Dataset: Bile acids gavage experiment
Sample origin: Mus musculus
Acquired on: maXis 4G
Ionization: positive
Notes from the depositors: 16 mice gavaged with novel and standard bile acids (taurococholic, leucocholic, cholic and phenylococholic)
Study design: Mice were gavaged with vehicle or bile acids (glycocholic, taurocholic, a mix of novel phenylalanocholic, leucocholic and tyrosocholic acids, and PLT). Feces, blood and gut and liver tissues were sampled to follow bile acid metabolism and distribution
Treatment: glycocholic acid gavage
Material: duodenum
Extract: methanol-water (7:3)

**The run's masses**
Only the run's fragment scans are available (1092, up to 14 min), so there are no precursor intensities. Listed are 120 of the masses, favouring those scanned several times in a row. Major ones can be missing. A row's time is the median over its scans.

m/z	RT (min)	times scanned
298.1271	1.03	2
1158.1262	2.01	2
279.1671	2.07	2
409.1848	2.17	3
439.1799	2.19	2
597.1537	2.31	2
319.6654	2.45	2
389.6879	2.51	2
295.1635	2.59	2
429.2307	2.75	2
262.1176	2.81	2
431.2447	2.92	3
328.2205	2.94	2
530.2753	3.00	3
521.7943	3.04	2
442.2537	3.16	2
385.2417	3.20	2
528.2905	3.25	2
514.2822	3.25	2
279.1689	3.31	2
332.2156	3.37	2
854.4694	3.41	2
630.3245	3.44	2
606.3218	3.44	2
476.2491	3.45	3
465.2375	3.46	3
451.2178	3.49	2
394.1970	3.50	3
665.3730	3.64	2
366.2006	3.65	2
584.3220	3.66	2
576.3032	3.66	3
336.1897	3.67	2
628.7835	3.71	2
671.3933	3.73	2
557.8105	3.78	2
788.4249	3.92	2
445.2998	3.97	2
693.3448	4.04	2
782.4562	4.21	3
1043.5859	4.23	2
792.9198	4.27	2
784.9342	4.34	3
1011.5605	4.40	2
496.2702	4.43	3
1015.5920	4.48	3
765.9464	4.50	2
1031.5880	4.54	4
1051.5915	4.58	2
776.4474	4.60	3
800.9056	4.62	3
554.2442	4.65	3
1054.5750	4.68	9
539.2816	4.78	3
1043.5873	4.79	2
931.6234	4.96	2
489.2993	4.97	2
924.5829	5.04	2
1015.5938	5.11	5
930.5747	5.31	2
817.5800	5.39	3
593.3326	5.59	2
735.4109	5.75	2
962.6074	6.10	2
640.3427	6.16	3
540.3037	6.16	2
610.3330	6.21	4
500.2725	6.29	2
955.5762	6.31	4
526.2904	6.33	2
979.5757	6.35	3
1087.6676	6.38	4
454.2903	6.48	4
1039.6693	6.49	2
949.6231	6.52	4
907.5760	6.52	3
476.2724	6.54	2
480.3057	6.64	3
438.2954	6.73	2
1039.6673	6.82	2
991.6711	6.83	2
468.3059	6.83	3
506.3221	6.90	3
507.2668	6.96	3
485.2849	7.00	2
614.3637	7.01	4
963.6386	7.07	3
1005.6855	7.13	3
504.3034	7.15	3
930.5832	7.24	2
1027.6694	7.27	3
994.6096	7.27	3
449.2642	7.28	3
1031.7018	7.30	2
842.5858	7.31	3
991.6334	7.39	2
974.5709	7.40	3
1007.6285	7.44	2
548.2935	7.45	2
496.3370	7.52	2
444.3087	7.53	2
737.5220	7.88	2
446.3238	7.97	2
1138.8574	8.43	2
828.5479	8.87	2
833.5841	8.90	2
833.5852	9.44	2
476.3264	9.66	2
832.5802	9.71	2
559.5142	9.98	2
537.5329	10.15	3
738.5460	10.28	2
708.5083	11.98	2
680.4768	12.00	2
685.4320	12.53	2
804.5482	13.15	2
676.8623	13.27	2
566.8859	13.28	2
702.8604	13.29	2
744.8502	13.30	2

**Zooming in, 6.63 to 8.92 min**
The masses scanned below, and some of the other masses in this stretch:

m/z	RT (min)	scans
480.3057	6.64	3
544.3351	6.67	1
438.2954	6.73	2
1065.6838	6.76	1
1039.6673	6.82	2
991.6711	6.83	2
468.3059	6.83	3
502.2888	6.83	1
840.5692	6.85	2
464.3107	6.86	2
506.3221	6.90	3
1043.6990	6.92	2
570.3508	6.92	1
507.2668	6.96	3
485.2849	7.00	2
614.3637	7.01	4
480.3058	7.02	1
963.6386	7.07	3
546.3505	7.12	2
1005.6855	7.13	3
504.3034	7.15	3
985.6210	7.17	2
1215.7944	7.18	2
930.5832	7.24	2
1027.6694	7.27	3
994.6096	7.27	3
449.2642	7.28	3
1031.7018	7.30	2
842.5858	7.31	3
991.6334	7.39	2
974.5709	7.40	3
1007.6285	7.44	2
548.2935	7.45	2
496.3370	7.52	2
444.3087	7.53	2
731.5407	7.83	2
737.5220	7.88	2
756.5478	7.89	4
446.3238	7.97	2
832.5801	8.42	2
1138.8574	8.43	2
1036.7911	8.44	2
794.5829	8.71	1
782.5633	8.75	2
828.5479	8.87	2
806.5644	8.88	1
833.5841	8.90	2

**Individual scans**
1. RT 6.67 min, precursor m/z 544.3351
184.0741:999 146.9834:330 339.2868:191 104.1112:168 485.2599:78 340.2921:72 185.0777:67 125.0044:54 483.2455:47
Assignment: Ion formula C26H52NNaO7P+; adduct and structure open. (p = 0.95). Likely class: Glycerophospholipids.
Annotated peaks: 146.9834 = C4H4O4P+; 339.2868 = C19H40NaO3+

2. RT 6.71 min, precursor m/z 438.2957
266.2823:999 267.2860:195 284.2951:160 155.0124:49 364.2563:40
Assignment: Ion formula C21H45NO6P+; adduct and structure open. This scan alone may not settle the call.

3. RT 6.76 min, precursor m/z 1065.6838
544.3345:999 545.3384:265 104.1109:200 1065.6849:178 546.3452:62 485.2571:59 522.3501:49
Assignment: Ion formula C52H104N2NaO14P2+; adduct and structure open. Much of the strong signal is not assigned to this ion.

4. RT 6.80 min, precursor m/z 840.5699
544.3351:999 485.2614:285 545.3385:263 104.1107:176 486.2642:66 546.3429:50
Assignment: Tentatively the lipid PC 36:2;O2 (C44H84NO10P, [M+Na]+). This ion alone may not settle the call. (p = 0.65).
Annotated peaks: 544.3351 = C26H52NNaO7P+

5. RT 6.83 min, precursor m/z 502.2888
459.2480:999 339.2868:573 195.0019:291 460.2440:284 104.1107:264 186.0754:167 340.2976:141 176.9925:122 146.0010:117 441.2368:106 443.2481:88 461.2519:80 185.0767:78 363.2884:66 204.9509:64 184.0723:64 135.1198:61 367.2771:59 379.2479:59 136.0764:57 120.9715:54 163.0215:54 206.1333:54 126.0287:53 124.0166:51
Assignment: Likely the lipid LPE 18:1 (C23H46NO7P, [M+Na]+). (p = 0.78).
Annotated peaks: 136.0764 = C8H10NO+; 146.0010 = C4H5NO3P+; 176.9925 = C3H7NaO5P+; 186.0754 = C8H12NO4+; 204.9509 = C3H3NaO7P+; 339.2868 = C19H40NaO3+; 363.2884 = C21H40NaO3+; 441.2368 = C21H39NaO6P+ loss of C2H7NO; 459.2480 = C21H41NaO7P+ loss of C2H5N; 460.2440 = C20H40NNaO7P+ loss of C3H6

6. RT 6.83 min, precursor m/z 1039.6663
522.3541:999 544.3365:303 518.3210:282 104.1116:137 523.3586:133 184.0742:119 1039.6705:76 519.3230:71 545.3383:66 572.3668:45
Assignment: Ion formula probably C52H101N2O14P2+. This ion alone may not settle the call. Much of the strong signal is not assigned to this ion.

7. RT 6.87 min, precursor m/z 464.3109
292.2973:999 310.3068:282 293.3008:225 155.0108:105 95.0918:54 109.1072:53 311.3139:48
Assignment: Ion formula C23H47NO6P+; adduct and structure open. This scan alone may not settle the call.

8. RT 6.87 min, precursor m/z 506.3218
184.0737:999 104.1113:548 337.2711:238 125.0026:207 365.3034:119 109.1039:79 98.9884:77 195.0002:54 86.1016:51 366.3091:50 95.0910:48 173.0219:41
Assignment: Ion formula C25H49NO7P+; adduct and structure open. (p = 0.98). Likely class: Glycerophospholipids. This scan alone may not settle the call.
Annotated peaks: 173.0219 = C3H10O6P+; 184.0737 = C5H15NO4P+; 365.3034 = C23H41O3+

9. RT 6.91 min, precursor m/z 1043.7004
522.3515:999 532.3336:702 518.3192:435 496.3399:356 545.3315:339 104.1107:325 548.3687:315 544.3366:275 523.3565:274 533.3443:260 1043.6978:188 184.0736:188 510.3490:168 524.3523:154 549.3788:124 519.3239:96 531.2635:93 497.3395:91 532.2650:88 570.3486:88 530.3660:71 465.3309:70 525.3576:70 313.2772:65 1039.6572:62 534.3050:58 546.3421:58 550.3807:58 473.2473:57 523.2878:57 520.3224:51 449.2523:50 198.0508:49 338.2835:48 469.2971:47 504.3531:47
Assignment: Ion formula C52H105N2O14P2+; adduct and structure open. This scan alone may not settle the call. Much of the strong signal is not assigned to this ion.

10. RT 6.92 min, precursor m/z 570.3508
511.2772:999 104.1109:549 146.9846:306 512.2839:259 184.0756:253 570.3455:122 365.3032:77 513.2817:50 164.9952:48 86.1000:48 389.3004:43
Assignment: Tentatively the lipid LPC 20:2 (C28H54NO7P, [M+Na]+). (p = 0.51).
Annotated peaks: 146.9846 = C4H4O4P+; 184.0756 = C12H10NO+; 365.3032 = C21H42NaO3+; 511.2772 = C25H45NaO7P+ loss of C3H9N

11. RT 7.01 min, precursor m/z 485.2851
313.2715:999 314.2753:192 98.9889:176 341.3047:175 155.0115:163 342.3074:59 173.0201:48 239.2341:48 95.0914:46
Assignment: Ion formula C22H46O9P+; adduct and structure open. This scan alone may not settle the call.

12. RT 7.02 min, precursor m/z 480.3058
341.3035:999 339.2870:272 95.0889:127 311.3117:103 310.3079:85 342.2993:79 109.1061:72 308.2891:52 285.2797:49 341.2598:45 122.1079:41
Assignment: Ion formula C23H47NO7P+; adduct and structure open. (p = 0.97). Likely class: Glycerophospholipids.
Annotated peaks: 285.2797 = C18H37O2+; 341.3035 = C21H41O3+; 342.2993 = C20H40NO3+

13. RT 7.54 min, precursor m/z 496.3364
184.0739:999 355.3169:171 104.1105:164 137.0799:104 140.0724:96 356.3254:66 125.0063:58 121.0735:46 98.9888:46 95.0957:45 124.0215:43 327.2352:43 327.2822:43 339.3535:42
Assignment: Ion formula C24H51NO7P+; adduct and structure open. (p = 0.98). Likely class: Glycerophospholipids.
Annotated peaks: 137.0799 = C5H13O4+; 184.0739 = C5H15NO4P+

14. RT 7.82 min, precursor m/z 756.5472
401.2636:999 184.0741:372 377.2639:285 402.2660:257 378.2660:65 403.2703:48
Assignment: Ion formula probably C42H79NO8P+. This scan alone may not settle the call.

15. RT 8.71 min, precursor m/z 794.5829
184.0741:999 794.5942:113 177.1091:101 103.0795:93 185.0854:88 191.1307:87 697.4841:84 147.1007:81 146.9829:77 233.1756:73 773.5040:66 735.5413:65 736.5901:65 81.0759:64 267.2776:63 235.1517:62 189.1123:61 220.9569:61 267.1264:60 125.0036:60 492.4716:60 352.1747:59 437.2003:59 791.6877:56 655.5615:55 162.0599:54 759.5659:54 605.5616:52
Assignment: Ion formula probably C42H85NO10P+. This scan alone may not settle the call. (p = 0.60).
Annotated peaks: 147.1007 = C7H15O3+; 184.0741 = C5H15NO4P+; 189.1123 = C9H17O4+; 233.1756 = C12H25O4+; 352.1747 = C18H26NO6+; 605.5616 = C36H78O4P+; 794.5942 = precursor

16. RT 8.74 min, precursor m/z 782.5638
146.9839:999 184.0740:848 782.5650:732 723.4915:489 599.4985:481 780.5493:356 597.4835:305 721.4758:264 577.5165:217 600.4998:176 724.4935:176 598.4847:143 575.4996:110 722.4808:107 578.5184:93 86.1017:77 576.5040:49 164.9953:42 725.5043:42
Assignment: Likely formula C42H82NO8P ([M+Na]+, ion C42H82NNaO8P+). (p = 0.93). Likely class: Glycerophospholipids.
Annotated peaks: 146.9839 = C4H4O4P+; 575.4996 = C35H68NaO4+; 599.4985 = C37H68NaO4+; 723.4915 = C39H73NaO8P+ loss of C3H9N; 782.5650 = precursor

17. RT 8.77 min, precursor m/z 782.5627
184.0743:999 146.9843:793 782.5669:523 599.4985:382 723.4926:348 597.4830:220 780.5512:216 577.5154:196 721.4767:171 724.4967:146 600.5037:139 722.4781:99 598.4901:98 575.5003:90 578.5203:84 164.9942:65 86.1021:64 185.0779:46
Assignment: Ion formula C42H82NNaO8P+; adduct and structure open. (p = 1.00). Likely class: Glycerophospholipids.
Annotated peaks: 146.9843 = C4H4O4P+; 575.5003 = C35H68NaO4+; 577.5154 = C35H70NaO4+; 599.4985 = C37H68NaO4+; 723.4926 = C39H73NaO8P+ loss of C3H9N; 782.5669 = precursor

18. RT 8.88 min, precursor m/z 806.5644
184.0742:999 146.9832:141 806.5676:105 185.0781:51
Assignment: Likely formula C46H80NO8P ([M+H]+, ion C46H81NO8P+). (p = 0.94). Likely class: Glycerophospholipids.
Annotated peaks: 184.0742 = C5H15NO4P+; 806.5676 = precursor

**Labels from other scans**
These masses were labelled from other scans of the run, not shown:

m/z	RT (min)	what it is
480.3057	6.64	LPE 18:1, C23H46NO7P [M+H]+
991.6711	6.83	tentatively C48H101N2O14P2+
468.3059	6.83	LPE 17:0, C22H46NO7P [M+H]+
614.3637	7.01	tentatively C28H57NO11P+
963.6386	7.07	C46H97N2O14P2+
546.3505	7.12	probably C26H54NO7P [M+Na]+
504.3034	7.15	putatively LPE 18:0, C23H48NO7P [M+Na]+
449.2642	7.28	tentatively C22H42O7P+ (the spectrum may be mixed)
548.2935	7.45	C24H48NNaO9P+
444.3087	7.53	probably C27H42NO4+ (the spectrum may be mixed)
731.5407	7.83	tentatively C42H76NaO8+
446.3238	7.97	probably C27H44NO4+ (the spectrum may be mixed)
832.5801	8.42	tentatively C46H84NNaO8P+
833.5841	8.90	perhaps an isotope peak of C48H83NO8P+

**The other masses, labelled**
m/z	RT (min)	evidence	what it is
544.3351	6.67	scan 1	C26H52NNaO7P+
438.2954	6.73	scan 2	probably C21H45NO6P+
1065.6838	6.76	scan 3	probably C52H104N2NaO14P2+ (the spectrum may be mixed)
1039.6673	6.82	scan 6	tentatively C52H101N2O14P2+ (the spectrum may be mixed)
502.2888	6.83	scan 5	likely LPE 18:1, C23H46NO7P [M+Na]+
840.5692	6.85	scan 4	tentatively PC 36:2;O2, C44H84NO10P [M+Na]+
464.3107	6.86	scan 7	probably C23H47NO6P+
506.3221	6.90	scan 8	probably C25H49NO7P+
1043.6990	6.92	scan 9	probably C52H105N2O14P2+ (the spectrum may be mixed)
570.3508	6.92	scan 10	tentatively LPC 20:2, C28H54NO7P [M+Na]+
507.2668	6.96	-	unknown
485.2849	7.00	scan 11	probably C22H46O9P+
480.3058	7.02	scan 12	C23H47NO7P+
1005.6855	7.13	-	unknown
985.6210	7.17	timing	probably [2M+Na]+ of the molecule that gives 504.3034 (putatively LPE 18:0)
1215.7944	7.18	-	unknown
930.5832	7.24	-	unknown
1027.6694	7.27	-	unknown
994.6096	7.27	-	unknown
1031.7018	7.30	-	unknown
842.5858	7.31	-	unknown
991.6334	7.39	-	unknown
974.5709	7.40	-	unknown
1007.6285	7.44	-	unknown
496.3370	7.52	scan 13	C24H51NO7P+
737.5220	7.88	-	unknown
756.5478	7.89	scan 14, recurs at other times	tentatively C42H79NO8P+ (perhaps background, or a peak's tail)
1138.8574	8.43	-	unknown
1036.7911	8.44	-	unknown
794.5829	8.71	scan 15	tentatively C42H85NO10P+
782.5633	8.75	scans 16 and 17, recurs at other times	probably C42H82NO8P [M+Na]+ (perhaps background, or a peak's tail)
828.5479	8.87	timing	probably [M+Na]+ of the molecule that gives 806.5644 (C46H80NO8P)
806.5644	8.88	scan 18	probably C46H80NO8P [M+H]+

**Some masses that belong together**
- At 7.15 min, 2 masses probably come from one molecule, putatively LPE 18:0 (C23H48NO7P): 504.3034 [M+Na]+ and 985.6210 [2M+Na]+.
- At 8.88 min, 2 masses probably come from one molecule, C46H80NO8P: 806.5644 [M+H]+ and 828.5479 [M+Na]+.